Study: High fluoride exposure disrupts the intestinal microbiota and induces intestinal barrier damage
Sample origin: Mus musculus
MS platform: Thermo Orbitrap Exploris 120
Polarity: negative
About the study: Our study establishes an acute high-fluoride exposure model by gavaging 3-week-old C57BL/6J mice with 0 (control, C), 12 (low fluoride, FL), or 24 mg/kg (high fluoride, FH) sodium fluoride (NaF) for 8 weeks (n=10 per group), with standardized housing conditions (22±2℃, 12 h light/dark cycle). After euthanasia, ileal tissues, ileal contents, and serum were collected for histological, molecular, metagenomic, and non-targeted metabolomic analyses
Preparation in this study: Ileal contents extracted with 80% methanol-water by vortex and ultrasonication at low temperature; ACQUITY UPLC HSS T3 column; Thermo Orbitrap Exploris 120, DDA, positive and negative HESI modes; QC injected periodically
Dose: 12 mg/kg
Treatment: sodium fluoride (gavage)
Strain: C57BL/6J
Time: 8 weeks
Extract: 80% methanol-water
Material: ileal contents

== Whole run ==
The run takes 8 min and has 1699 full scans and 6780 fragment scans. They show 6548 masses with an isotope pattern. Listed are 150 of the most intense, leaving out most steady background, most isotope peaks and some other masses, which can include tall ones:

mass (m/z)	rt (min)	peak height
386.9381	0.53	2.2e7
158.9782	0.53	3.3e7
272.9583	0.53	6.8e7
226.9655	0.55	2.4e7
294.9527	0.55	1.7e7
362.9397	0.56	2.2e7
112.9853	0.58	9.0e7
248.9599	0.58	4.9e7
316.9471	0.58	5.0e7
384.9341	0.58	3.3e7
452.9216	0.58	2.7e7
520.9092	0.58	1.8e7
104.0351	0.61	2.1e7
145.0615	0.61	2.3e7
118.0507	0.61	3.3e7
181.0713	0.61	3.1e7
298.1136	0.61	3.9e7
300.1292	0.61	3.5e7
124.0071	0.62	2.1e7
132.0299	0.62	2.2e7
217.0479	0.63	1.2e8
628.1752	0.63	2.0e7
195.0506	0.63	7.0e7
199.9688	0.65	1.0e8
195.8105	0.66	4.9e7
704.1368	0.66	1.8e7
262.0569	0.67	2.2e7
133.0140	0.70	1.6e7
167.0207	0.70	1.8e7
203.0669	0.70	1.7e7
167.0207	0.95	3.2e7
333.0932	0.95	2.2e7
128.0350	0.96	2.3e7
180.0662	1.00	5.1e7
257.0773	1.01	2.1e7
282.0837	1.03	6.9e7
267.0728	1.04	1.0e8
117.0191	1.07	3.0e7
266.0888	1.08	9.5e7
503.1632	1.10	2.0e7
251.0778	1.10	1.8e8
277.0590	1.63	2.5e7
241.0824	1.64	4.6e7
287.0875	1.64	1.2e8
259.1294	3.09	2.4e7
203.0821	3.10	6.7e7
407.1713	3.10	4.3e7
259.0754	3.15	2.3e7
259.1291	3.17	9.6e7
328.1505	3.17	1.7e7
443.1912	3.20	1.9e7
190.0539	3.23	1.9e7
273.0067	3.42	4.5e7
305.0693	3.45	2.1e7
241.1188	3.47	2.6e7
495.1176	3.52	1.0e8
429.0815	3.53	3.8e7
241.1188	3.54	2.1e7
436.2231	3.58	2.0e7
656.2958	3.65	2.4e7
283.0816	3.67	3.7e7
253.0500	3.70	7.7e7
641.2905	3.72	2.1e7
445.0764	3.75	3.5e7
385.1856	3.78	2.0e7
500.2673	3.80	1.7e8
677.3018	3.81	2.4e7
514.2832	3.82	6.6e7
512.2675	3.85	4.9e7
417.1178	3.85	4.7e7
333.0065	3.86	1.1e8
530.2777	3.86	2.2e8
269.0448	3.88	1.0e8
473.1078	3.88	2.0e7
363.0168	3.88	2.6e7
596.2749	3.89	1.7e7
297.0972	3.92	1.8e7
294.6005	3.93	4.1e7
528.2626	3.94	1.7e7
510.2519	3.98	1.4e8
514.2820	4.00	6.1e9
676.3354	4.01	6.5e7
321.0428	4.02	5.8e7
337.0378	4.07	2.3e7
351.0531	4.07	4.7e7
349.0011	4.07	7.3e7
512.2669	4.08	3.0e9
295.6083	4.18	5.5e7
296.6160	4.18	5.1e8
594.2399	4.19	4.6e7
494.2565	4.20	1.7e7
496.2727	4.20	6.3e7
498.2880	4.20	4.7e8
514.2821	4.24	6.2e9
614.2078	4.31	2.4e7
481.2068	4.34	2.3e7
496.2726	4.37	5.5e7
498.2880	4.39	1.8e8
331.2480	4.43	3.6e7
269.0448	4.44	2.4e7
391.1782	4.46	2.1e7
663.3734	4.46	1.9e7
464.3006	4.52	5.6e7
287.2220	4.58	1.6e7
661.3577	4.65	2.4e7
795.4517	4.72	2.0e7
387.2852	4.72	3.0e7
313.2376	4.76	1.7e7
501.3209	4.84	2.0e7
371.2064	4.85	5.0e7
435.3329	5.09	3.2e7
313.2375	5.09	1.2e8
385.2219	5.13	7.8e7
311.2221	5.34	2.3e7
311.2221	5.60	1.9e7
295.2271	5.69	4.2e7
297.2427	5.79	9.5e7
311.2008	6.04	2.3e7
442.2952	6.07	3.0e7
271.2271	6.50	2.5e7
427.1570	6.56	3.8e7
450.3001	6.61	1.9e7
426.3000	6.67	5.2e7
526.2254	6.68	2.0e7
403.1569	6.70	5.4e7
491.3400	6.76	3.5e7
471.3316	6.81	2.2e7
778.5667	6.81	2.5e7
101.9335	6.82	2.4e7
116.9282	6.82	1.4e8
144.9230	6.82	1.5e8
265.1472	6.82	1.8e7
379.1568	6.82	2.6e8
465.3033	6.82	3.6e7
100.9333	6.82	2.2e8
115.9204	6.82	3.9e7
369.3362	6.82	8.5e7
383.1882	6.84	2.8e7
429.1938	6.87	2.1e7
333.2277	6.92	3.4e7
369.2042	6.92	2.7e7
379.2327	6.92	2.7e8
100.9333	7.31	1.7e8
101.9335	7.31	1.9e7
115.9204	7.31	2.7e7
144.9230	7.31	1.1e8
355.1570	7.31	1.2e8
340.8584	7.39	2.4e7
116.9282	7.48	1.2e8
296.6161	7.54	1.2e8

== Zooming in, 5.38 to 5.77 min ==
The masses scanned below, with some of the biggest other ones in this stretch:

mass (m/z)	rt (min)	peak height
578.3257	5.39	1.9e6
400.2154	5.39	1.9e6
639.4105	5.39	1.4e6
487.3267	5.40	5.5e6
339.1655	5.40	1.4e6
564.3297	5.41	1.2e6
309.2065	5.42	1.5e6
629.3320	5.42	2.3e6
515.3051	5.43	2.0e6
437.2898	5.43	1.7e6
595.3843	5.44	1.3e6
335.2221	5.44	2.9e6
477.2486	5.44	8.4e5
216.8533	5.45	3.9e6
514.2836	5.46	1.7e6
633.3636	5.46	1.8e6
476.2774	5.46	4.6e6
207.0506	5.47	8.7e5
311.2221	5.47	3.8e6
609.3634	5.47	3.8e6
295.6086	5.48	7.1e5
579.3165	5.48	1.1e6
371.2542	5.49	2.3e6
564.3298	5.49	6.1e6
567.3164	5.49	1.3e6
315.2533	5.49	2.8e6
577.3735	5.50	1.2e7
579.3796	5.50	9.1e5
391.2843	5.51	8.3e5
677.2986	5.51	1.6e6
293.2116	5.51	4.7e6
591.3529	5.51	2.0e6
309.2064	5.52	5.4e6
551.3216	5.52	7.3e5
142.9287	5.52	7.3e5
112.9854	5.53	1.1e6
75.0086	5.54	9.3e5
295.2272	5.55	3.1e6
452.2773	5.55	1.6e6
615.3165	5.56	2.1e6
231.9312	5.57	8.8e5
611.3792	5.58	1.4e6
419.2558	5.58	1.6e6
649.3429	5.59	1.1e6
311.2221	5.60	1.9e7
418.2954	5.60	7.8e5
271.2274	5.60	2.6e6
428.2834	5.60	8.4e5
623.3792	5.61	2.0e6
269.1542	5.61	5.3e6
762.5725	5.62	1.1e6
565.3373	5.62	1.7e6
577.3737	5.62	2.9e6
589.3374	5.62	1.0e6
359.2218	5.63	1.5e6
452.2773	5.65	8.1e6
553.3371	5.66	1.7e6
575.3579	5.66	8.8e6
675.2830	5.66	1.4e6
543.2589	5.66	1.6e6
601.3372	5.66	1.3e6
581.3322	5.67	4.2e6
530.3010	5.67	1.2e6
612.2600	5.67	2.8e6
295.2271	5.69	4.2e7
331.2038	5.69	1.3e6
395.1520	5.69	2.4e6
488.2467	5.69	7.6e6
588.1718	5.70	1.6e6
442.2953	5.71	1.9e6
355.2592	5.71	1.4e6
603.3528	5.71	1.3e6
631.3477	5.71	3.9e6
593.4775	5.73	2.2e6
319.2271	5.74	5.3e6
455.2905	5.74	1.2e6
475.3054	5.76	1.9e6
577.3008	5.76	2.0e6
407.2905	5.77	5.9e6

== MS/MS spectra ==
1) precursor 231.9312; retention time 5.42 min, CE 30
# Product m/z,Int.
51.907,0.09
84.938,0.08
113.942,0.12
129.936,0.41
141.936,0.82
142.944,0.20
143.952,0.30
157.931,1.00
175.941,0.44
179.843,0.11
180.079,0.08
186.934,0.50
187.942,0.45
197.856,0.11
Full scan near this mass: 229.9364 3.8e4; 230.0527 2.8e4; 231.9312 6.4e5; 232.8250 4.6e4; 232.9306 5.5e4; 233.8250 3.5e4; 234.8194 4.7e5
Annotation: Likely inorganic or metal-containing ion.

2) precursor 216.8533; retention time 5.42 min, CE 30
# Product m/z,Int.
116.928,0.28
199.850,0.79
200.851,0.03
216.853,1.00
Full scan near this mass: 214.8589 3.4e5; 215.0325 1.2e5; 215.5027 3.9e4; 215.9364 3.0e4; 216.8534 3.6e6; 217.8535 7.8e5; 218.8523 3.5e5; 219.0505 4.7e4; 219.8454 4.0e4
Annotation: Likely inorganic or metal-containing ion.

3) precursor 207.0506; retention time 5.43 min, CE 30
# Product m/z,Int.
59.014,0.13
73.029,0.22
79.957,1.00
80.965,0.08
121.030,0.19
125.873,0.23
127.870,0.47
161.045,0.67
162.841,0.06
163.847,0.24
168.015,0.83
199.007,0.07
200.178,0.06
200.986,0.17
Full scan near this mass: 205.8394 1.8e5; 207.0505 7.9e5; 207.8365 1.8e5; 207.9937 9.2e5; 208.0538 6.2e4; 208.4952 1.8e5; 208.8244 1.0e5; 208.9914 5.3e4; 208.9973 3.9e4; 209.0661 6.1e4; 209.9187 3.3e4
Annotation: Composition C7H11O7-; not identified further. Some main peaks are unassigned, so the spectrum may be mixed.

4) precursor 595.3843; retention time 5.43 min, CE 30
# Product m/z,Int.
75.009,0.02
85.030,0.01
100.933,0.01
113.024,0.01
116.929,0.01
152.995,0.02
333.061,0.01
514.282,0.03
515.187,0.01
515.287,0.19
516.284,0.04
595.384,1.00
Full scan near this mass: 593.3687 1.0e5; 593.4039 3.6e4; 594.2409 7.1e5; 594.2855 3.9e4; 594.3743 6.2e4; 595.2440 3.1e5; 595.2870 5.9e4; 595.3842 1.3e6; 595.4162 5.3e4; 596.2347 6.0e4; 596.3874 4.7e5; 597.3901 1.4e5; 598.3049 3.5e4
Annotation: Ion formula probably C33H55O9-. This ion alone may not settle the call.

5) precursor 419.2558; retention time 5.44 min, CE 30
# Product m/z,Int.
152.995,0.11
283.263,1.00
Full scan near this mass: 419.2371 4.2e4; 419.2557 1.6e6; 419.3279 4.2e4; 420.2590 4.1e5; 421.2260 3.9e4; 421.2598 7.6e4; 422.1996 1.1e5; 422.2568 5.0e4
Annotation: [M-H]- of C21H41O6P; a weak lead is CPA(18:0/0:0), CCCCCCCCCCCCCCCCCC(=O)OCC1COP(=O)(O)O1 or something close to it.
Fragment ions: m/z 283.263 C18H35O2- (C3H5O4P lost); m/z 152.995 C3H6O5P-

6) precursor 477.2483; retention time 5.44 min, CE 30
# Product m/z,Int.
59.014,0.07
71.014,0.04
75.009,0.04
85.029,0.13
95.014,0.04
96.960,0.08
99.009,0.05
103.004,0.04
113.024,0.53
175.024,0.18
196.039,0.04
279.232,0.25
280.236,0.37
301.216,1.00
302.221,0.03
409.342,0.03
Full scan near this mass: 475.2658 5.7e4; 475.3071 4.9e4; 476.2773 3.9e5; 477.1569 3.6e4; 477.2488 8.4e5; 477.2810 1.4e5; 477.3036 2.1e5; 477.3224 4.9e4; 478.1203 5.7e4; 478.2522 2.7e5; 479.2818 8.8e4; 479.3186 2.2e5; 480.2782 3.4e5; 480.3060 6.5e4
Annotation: Ion formula probably C26H37O8-.
Fragment ions: m/z 301.216 C20H29O2- (C6H8O6 lost); m/z 279.232 C18H31O2- (C8H6O6 lost); m/z 175.024 C6H7O6-; m/z 113.024 C5H5O3-; m/z 99.009 C4H3O3-; m/z 95.014 C5H3O2-; m/z 85.029 C4H5O2-; m/z 75.009 C2H3O3-; m/z 59.014 C2H3O2-

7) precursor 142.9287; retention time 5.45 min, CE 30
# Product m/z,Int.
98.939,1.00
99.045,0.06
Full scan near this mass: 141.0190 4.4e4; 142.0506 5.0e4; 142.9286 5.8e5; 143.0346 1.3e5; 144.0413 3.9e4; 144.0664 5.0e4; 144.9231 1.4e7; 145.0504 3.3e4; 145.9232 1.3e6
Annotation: Likely inorganic or metal-containing ion.

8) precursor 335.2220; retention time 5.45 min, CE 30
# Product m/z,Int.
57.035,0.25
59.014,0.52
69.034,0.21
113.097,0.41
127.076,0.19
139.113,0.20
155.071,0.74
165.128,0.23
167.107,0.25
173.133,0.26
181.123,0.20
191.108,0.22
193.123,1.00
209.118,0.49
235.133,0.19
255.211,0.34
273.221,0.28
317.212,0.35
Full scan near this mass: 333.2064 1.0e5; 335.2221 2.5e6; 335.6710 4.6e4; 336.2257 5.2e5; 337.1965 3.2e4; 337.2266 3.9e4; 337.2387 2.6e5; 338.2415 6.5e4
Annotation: Composition C20H31O4-; not identified further. Likely class: Fatty Acyls.
Fragment ions: m/z 317.212 C20H29O3- (H2O lost); m/z 273.221 C19H29O- (CH2O3 lost); m/z 255.211 C19H27- (CH4O4 lost); m/z 235.133 C14H19O3- (C6H12O lost); m/z 209.118 C12H17O3- (C8H14O lost); m/z 193.123 C12H17O2- (C8H14O2 lost); m/z 191.108 C12H15O2- (C8H16O2 lost); m/z 181.123 C11H17O2- (C9H14O2 lost); m/z 173.133 C13H17- (C7H14O4 lost); m/z 167.107 C10H15O2- (C10H16O2 lost); m/z 165.128 C11H17O- (C9H14O3 lost); m/z 155.071 C8H11O3- (C12H20O lost); m/z 139.113 C9H15O- (C11H16O3 lost); m/z 127.076 C7H11O2-; m/z 113.097 C7H13O-; m/z 69.034 C4H5O-; m/z 59.014 C2H3O2-; m/z 57.035 C3H5O-

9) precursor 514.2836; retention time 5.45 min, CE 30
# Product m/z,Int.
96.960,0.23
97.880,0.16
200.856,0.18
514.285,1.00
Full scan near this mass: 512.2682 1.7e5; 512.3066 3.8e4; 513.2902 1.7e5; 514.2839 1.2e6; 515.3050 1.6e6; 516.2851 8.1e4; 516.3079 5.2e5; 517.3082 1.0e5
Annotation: Ion formula probably C26H44NO7S-. May be an in-source fragment.

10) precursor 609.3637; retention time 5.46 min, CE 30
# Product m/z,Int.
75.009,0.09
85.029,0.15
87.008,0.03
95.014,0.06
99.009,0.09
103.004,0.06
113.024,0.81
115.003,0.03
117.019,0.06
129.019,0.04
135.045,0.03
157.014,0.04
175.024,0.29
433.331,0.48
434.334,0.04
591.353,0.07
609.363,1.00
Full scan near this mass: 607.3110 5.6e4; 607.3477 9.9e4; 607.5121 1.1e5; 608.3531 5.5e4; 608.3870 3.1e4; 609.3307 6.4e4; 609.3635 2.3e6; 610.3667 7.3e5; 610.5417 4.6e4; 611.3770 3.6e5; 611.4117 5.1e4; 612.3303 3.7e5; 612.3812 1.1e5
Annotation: Composition C33H53O10-; not identified further.
Fragment ions: m/z 609.363 precursor; m/z 591.353 C33H51O9- (H2O lost); m/z 433.331 C27H45O4- (C6H8O6 lost); m/z 175.024 C6H7O6-; m/z 157.014 C6H5O5-; m/z 129.019 C5H5O4-; m/z 117.019 C4H5O4-; m/z 113.024 C5H5O3-; m/z 103.004 C3H3O4-; m/z 99.009 C4H3O3-; m/z 95.014 C5H3O2-; m/z 85.029 C4H5O2-; m/z 75.009 C2H3O3-

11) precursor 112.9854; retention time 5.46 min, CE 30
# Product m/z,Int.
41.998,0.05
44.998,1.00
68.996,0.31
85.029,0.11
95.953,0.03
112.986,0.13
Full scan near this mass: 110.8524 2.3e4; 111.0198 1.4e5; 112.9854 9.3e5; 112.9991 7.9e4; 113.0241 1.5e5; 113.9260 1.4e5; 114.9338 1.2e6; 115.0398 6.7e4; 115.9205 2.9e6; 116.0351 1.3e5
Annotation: Composition C2F3O2-; not identified further. Some main peaks are unassigned, so the spectrum may be mixed.

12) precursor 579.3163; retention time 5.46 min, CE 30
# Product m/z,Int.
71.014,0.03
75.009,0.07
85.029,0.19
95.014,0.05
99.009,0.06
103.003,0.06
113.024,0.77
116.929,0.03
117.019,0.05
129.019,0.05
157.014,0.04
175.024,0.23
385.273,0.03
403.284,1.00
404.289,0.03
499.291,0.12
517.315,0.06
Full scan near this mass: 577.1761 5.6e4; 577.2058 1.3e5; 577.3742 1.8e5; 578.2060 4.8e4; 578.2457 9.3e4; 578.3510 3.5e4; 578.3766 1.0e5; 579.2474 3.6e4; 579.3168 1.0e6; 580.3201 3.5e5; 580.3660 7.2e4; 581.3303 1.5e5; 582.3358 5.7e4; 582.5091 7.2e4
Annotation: Composition C31H47O10-; not identified further.
Fragment ions: m/z 517.315 C30H45O7- (CH2O3 lost); m/z 499.291 C26H43O9- (C5H4O lost); m/z 403.284 C25H39O4- (C6H8O6 lost); m/z 175.024 C6H7O6-; m/z 129.019 C5H5O4-; m/z 117.019 C4H5O4-; m/z 113.024 C5H5O3-; m/z 103.003 C3H3O4-; m/z 99.009 C4H3O3-; m/z 95.014 C5H3O2-; m/z 85.029 C4H5O2-; m/z 75.009 C2H3O3-

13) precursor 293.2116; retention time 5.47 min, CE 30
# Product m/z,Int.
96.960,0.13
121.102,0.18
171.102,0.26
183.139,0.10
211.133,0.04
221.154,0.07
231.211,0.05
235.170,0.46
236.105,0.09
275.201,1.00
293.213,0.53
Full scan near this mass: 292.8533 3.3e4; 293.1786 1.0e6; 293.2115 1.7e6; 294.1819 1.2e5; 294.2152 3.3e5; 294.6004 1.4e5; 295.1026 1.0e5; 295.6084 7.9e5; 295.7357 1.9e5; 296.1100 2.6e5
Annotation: Composition C18H29O3-; not identified further. Likely class: Fatty Acyls.
Fragment ions: m/z 293.213 precursor; m/z 275.201 C18H27O2- (H2O lost); m/z 235.170 C15H23O2- (C3H6O lost); m/z 231.211 C17H27- (CH2O3 lost); m/z 221.154 C14H21O2- (C4H8O lost); m/z 183.139 C11H19O2- (C7H10O lost); m/z 171.102 C9H15O3- (C9H14 lost); m/z 121.102 C9H13- (C9H16O3 lost)

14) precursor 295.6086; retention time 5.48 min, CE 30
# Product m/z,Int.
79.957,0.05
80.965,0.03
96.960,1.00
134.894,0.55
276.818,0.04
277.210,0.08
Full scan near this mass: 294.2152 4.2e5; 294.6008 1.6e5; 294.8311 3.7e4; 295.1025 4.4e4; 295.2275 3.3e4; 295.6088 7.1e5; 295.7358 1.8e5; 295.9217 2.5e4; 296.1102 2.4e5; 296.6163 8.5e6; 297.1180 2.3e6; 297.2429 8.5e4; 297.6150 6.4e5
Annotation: Likely inorganic or metal-containing ion.

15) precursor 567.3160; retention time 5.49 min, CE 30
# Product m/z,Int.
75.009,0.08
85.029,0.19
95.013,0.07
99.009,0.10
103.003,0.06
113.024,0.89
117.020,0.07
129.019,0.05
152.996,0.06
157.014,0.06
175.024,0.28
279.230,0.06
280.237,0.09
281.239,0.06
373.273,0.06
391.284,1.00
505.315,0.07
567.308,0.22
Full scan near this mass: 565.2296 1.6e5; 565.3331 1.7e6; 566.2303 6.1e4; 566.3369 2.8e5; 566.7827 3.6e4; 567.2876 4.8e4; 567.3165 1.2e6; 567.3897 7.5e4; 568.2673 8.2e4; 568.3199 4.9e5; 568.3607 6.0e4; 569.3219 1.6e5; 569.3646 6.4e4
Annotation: Composition C30H47O10-; not identified further. Likely class: Steroids and steroid derivatives.
Fragment ions: m/z 505.315 C29H45O7- (CH2O3 lost); m/z 391.284 C24H39O4- (C6H8O6 lost); m/z 373.273 C24H37O3- (C6H10O7 lost); m/z 175.024 C6H7O6-; m/z 157.014 C6H5O5-; m/z 129.019 C5H5O4-; m/z 117.020 C4H5O4-; m/z 113.024 C5H5O3-; m/z 103.003 C3H3O4-; m/z 99.009 C4H3O3-; m/z 95.013 C5H3O2-; m/z 85.029 C4H5O2-; m/z 75.009 C2H3O3-

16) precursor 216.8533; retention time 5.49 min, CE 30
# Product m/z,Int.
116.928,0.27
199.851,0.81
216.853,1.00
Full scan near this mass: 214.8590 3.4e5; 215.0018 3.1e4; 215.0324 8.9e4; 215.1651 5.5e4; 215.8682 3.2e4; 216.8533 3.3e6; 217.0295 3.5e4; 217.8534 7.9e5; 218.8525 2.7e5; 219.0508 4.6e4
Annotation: Likely inorganic or metal-containing ion.

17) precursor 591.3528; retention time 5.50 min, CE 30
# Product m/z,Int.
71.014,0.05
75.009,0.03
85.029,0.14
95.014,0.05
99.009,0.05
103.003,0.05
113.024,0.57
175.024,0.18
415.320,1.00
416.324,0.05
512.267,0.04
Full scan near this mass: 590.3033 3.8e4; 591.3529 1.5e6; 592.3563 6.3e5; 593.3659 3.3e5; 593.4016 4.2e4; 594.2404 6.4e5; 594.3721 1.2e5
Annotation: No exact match. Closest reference: Olean-12-en-28-oic acid, 3-(beta-D-glucopyranuronosyloxy)-23-hydroxy-, (3beta,5xi,9xi,18xi)-, CC1(C)CCC2(C(=O)O)CCC3(C)C(=CCC4C5(C)CCC(OC6OC(C(=O)O)C(O)C(O)C6O)C(C)(CO)C5CCC43C)C2C1 ([M-H]- 647.3801), shifted by -56.0262 (-C3H4O). Formula C33H52O9, [M-H]-. The scaffold is a hypothesis.
Fragment ions: m/z 415.320 C27H43O3- (C6H8O6 lost); m/z 175.024 C6H7O6-; m/z 113.024 C5H5O3-; m/z 99.009 C4H3O3-; m/z 85.029 C4H5O2-; m/z 75.009 C2H3O3-; m/z 71.014 C3H3O2-

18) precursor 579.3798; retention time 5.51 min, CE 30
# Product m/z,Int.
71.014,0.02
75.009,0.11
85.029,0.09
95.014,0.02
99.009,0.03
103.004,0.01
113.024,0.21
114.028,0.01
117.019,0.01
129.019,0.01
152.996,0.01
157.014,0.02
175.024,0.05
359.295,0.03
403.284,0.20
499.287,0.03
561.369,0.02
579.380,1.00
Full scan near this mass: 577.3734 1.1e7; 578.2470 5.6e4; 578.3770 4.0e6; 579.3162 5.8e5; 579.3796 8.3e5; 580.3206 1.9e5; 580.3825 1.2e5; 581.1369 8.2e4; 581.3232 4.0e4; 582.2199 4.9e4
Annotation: C33H53O8-; most likely C33H54O8 as [M-H]-. No structure assigned. The selected precursor is its M+2 isotope peak.

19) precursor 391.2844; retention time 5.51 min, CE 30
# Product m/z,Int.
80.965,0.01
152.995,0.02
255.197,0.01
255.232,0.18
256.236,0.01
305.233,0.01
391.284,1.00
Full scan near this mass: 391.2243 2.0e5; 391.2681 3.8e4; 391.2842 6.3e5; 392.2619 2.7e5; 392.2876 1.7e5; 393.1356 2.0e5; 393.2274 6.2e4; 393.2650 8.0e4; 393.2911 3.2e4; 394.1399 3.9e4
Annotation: Appears at about the same time as scan 15, whose fragments include this mass, so it may be a piece formed before the scan. From this scan alone: Composition C24H39O4-; not identified further.
Ranked candidates for C24H40O4 [M-H]-: 2-(3,4-dihydroxyphenyl)ethyl hexadecanoate, CCCCCCCCCCCCCCCC(=O)OCCc1ccc(O)c(O)c1, p=13%; other, p=87%
Fragment ions: m/z 391.284 precursor; m/z 255.232 C16H31O2- (C8H8O2 lost)

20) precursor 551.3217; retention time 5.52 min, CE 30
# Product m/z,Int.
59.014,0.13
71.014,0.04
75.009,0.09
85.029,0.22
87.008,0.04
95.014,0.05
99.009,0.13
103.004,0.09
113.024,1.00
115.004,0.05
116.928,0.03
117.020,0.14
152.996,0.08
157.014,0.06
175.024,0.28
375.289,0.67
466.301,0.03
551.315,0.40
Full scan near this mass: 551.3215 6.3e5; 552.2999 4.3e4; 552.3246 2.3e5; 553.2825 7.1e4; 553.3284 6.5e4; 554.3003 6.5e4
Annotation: Ion formula probably C30H47O9-.
Fragment ions: m/z 551.315 precursor; m/z 375.289 C24H39O3- (C6H8O6 lost); m/z 175.024 C6H7O6-; m/z 157.014 C6H5O5-; m/z 117.020 C4H5O4-; m/z 115.004 C4H3O4-; m/z 113.024 C5H5O3-; m/z 103.004 C3H3O4-; m/z 99.009 C4H3O3-; m/z 95.014 C5H3O2-; m/z 85.029 C4H5O2-; m/z 75.009 C2H3O3-; m/z 59.014 C2H3O2-

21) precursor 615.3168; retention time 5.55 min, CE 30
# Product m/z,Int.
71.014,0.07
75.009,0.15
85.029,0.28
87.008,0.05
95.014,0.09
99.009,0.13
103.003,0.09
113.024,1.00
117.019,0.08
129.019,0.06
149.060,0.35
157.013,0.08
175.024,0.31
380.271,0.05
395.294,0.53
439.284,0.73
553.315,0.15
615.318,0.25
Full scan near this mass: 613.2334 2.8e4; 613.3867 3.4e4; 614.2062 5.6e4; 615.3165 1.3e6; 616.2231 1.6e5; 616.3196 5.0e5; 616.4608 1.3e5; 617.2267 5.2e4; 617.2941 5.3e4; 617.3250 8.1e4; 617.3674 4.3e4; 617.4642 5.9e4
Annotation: Composition C34H47O10-; not identified further.
Fragment ions: m/z 615.318 precursor; m/z 553.315 C33H45O7- (CH2O3 lost); m/z 439.284 C28H39O4- (C6H8O6 lost); m/z 395.294 C27H39O2-; m/z 175.024 C6H7O6-; m/z 157.013 C6H5O5-; m/z 149.060 C9H9O2-; m/z 129.019 C5H5O4-; m/z 117.019 C4H5O4-; m/z 113.024 C5H5O3-; m/z 103.003 C3H3O4-; m/z 99.009 C4H3O3-; m/z 95.014 C5H3O2-; m/z 87.008 C3H3O3-; m/z 85.029 C4H5O2-; m/z 75.009 C2H3O3-; m/z 71.014 C3H3O2-

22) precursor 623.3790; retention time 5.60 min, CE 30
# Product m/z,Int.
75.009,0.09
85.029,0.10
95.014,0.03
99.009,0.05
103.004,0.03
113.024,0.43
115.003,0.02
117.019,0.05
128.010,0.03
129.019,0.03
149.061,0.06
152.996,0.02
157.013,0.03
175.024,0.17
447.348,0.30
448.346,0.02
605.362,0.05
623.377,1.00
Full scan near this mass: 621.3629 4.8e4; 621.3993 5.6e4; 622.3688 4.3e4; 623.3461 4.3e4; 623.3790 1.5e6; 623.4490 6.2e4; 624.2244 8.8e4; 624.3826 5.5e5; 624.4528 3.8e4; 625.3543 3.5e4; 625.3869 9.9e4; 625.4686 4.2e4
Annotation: Composition C34H55O10-; not identified further.
Fragment ions: m/z 623.377 precursor; m/z 447.348 C28H47O4- (C6H8O6 lost); m/z 175.024 C6H7O6-; m/z 157.013 C6H5O5-; m/z 149.061 C9H9O2-; m/z 129.019 C5H5O4-; m/z 117.019 C4H5O4-; m/z 115.003 C4H3O4-; m/z 113.024 C5H5O3-; m/z 103.004 C3H3O4-; m/z 99.009 C4H3O3-; m/z 95.014 C5H3O2-; m/z 85.029 C4H5O2-; m/z 75.009 C2H3O3-

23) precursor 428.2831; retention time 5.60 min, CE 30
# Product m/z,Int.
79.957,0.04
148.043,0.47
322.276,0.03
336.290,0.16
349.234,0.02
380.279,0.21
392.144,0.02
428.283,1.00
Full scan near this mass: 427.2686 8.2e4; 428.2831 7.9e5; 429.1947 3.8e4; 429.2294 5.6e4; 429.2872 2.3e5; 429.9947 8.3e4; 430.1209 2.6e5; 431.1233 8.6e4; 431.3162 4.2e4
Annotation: C23H42NO4S-; most likely C23H43NO4S as [M-H]-. No structure assigned. Likely class: Carboxylic acids and derivatives.
Fragment ions: m/z 428.283 precursor; m/z 380.279 C22H38NO4- (CH4S lost); m/z 336.290 C21H38NO2- (C2H4O2S lost); m/z 148.043 C5H10NO2S-

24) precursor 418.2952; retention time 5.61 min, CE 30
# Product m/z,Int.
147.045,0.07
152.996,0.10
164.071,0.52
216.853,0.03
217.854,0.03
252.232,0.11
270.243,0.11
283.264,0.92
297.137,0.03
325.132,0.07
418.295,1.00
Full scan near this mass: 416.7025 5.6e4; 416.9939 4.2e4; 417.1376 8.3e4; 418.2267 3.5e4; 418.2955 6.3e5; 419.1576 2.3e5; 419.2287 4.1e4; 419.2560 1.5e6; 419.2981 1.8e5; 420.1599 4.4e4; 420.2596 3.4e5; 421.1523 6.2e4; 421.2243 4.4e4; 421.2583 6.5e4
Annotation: C25H40NO4-; most likely C25H41NO4 as [M-H]-. No structure assigned. Likely class: Carboxylic acids and derivatives.
Fragment ions: m/z 418.295 precursor; m/z 283.264 C18H35O2- (C7H5NO2 lost); m/z 270.243 C16H32NO2- (C9H8O2 lost); m/z 164.071 C9H10NO2-; m/z 147.045 C9H7O2-

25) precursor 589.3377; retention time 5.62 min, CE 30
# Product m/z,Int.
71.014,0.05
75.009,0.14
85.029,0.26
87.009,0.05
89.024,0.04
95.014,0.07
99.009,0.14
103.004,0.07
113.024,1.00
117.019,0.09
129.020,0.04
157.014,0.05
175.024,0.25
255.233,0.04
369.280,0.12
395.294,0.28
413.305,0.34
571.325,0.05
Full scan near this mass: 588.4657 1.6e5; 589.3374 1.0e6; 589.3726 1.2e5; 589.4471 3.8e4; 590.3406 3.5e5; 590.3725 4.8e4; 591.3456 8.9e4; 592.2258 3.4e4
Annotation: Ion formula probably C33H49O9-.
Fragment ions: m/z 571.325 C33H47O8- (H2O lost); m/z 413.305 C27H41O3- (C6H8O6 lost); m/z 395.294 C27H39O2- (C6H10O7 lost); m/z 369.280 C25H37O2-; m/z 255.233 C16H31O2-; m/z 175.024 C6H7O6-; m/z 157.014 C6H5O5-; m/z 129.020 C5H5O4-; m/z 117.019 C4H5O4-; m/z 113.024 C5H5O3-; m/z 103.004 C3H3O4-; m/z 99.009 C4H3O3-; m/z 95.014 C5H3O2-; m/z 89.024 C3H5O3-; m/z 87.009 C3H3O3-; m/z 85.029 C4H5O2-; m/z 75.009 C2H3O3-; m/z 71.014 C3H3O2-

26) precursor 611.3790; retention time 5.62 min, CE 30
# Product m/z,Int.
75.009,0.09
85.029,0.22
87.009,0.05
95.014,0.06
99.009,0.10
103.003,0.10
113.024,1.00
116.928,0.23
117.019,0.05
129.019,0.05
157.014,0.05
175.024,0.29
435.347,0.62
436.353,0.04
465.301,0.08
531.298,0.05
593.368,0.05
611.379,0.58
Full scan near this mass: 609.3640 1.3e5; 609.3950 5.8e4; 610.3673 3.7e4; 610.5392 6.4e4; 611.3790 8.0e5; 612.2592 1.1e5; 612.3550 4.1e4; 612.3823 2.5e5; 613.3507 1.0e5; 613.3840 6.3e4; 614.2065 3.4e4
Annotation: Ion formula probably C33H55O10-.
Fragment ions: m/z 611.379 precursor; m/z 593.368 C33H53O9- (H2O lost); m/z 465.301 C30H41O4-; m/z 435.347 C27H47O4- (C6H8O6 lost); m/z 175.024 C6H7O6-; m/z 157.014 C6H5O5-; m/z 129.019 C5H5O4-; m/z 117.019 C4H5O4-; m/z 113.024 C5H5O3-; m/z 103.003 C3H3O4-; m/z 99.009 C4H3O3-; m/z 95.014 C5H3O2-; m/z 87.009 C3H3O3-; m/z 85.029 C4H5O2-; m/z 75.009 C2H3O3-

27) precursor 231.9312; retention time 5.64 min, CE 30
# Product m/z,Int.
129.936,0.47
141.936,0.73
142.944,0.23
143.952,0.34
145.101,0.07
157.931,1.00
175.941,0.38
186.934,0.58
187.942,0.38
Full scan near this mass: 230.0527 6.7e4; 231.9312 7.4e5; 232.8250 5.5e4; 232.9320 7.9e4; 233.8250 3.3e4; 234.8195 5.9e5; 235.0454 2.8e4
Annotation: Likely inorganic or metal-containing ion.

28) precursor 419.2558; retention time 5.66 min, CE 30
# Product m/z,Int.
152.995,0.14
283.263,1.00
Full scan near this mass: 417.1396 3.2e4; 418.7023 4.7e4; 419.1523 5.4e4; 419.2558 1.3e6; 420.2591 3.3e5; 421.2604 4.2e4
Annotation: [M-H]- of C21H41O6P; a weak lead is CPA(18:0/0:0), CCCCCCCCCCCCCCCCCC(=O)OCC1COP(=O)(O)O1 or something close to it. Likely class: Glycerophospholipids.
Fragment ions: m/z 283.263 C18H35O2- (C3H5O4P lost); m/z 152.995 C3H6O5P-

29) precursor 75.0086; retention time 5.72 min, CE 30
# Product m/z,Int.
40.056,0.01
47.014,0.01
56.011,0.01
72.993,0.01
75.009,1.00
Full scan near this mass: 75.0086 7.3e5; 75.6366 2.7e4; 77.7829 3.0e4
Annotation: Composition C2H3O3-; not identified further. May be an in-source fragment.

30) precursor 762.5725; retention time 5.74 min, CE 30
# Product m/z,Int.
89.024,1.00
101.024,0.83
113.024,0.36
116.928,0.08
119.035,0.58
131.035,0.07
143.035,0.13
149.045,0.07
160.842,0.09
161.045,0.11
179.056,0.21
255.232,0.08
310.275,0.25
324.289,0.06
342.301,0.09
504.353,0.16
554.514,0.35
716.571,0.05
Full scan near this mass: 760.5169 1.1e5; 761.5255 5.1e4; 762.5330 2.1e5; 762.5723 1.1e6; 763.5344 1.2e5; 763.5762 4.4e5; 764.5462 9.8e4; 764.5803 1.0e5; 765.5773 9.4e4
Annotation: Composition C41H80NO11-; not identified further.
Fragment ions: m/z 554.514 C34H68NO4-; m/z 504.353 C26H50NO8-; m/z 342.301 C20H40NO3-; m/z 324.289 C20H38NO2-; m/z 310.275 C19H36NO2-; m/z 255.232 C16H31O2-; m/z 179.056 C6H11O6-; m/z 161.045 C6H9O5-; m/z 149.045 C5H9O5-; m/z 143.035 C6H7O4-; m/z 131.035 C5H7O4-; m/z 119.035 C4H7O4-; m/z 113.024 C5H5O3-; m/z 101.024 C4H5O3-; m/z 89.024 C3H5O3-

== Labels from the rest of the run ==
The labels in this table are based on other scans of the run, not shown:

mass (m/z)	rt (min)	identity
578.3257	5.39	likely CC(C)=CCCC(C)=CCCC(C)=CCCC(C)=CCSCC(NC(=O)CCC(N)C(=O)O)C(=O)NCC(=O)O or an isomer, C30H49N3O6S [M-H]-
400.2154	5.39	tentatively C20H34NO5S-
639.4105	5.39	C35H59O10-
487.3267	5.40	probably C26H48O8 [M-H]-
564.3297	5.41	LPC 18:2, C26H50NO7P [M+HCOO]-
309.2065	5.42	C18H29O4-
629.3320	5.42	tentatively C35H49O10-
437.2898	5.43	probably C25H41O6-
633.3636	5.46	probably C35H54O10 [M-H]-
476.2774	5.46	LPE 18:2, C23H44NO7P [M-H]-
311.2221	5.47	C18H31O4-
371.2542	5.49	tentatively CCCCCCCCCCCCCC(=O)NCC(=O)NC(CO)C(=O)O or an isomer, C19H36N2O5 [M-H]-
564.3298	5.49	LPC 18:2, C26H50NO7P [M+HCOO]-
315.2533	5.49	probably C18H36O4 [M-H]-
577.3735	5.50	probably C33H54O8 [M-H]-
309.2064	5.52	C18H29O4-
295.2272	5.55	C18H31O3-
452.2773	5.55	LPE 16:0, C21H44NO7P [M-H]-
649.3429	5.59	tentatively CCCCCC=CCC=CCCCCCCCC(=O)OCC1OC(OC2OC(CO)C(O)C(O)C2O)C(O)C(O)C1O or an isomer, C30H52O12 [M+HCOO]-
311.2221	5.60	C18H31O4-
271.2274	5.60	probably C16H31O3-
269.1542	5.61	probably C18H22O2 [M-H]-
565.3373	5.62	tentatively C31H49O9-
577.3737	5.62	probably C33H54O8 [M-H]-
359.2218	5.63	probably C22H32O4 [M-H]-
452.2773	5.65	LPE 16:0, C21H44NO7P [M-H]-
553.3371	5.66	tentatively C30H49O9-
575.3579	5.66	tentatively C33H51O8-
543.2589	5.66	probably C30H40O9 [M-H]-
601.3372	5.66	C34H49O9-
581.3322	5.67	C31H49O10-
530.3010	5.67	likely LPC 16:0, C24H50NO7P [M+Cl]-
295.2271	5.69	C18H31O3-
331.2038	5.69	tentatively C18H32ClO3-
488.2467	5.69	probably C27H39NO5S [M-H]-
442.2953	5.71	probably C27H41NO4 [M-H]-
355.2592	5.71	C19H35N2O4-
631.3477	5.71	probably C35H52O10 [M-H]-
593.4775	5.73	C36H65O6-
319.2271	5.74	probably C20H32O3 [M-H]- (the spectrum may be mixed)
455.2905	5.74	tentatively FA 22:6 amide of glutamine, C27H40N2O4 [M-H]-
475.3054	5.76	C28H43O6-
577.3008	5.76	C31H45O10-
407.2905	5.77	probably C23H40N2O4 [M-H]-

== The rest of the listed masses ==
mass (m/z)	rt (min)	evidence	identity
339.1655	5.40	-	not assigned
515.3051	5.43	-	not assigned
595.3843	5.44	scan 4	tentatively C33H55O9-
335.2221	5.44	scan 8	C20H31O4-
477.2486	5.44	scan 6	tentatively C26H37O8-
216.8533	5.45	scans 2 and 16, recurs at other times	probably an inorganic or metal-containing ion (perhaps background, or a peak's tail)
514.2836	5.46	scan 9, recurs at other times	tentatively C26H44NO7S- (perhaps background, or a peak's tail)
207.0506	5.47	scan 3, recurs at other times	probably C7H11O7- (the spectrum may be mixed) (perhaps background, or a peak's tail)
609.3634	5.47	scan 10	C33H53O10-
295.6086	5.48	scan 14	probably an inorganic or metal-containing ion
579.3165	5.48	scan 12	C31H47O10-
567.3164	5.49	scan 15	C30H47O10-
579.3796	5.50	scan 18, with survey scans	probably an isotope peak of 577.3735
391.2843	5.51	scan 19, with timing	C24H39O4-, probably an in-source fragment of the molecule that gives 567.3164 (C30H47O10-)
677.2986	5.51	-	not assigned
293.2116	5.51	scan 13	C18H29O3-
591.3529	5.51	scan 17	probably C33H52O9 [M-H]-
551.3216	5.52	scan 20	tentatively C30H47O9-
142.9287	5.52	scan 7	probably an inorganic or metal-containing ion
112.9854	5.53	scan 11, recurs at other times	probably C2F3O2- (the spectrum may be mixed) (perhaps background, or a peak's tail)
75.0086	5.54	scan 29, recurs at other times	probably C2H3O3- (perhaps background, or a peak's tail)
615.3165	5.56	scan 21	C34H47O10-
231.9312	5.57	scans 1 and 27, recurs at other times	probably an inorganic or metal-containing ion (perhaps background, or a peak's tail)
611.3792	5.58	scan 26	tentatively C33H55O10-
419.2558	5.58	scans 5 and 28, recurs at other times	tentatively CPA(18:0/0:0) or an isomer, C21H41O6P [M-H]- (perhaps background, or a peak's tail)
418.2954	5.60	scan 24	probably C25H41NO4 [M-H]-
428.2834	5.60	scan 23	probably C23H43NO4S [M-H]-
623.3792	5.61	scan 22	C34H55O10-
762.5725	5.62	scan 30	C41H80NO11-
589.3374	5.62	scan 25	tentatively C33H49O9-
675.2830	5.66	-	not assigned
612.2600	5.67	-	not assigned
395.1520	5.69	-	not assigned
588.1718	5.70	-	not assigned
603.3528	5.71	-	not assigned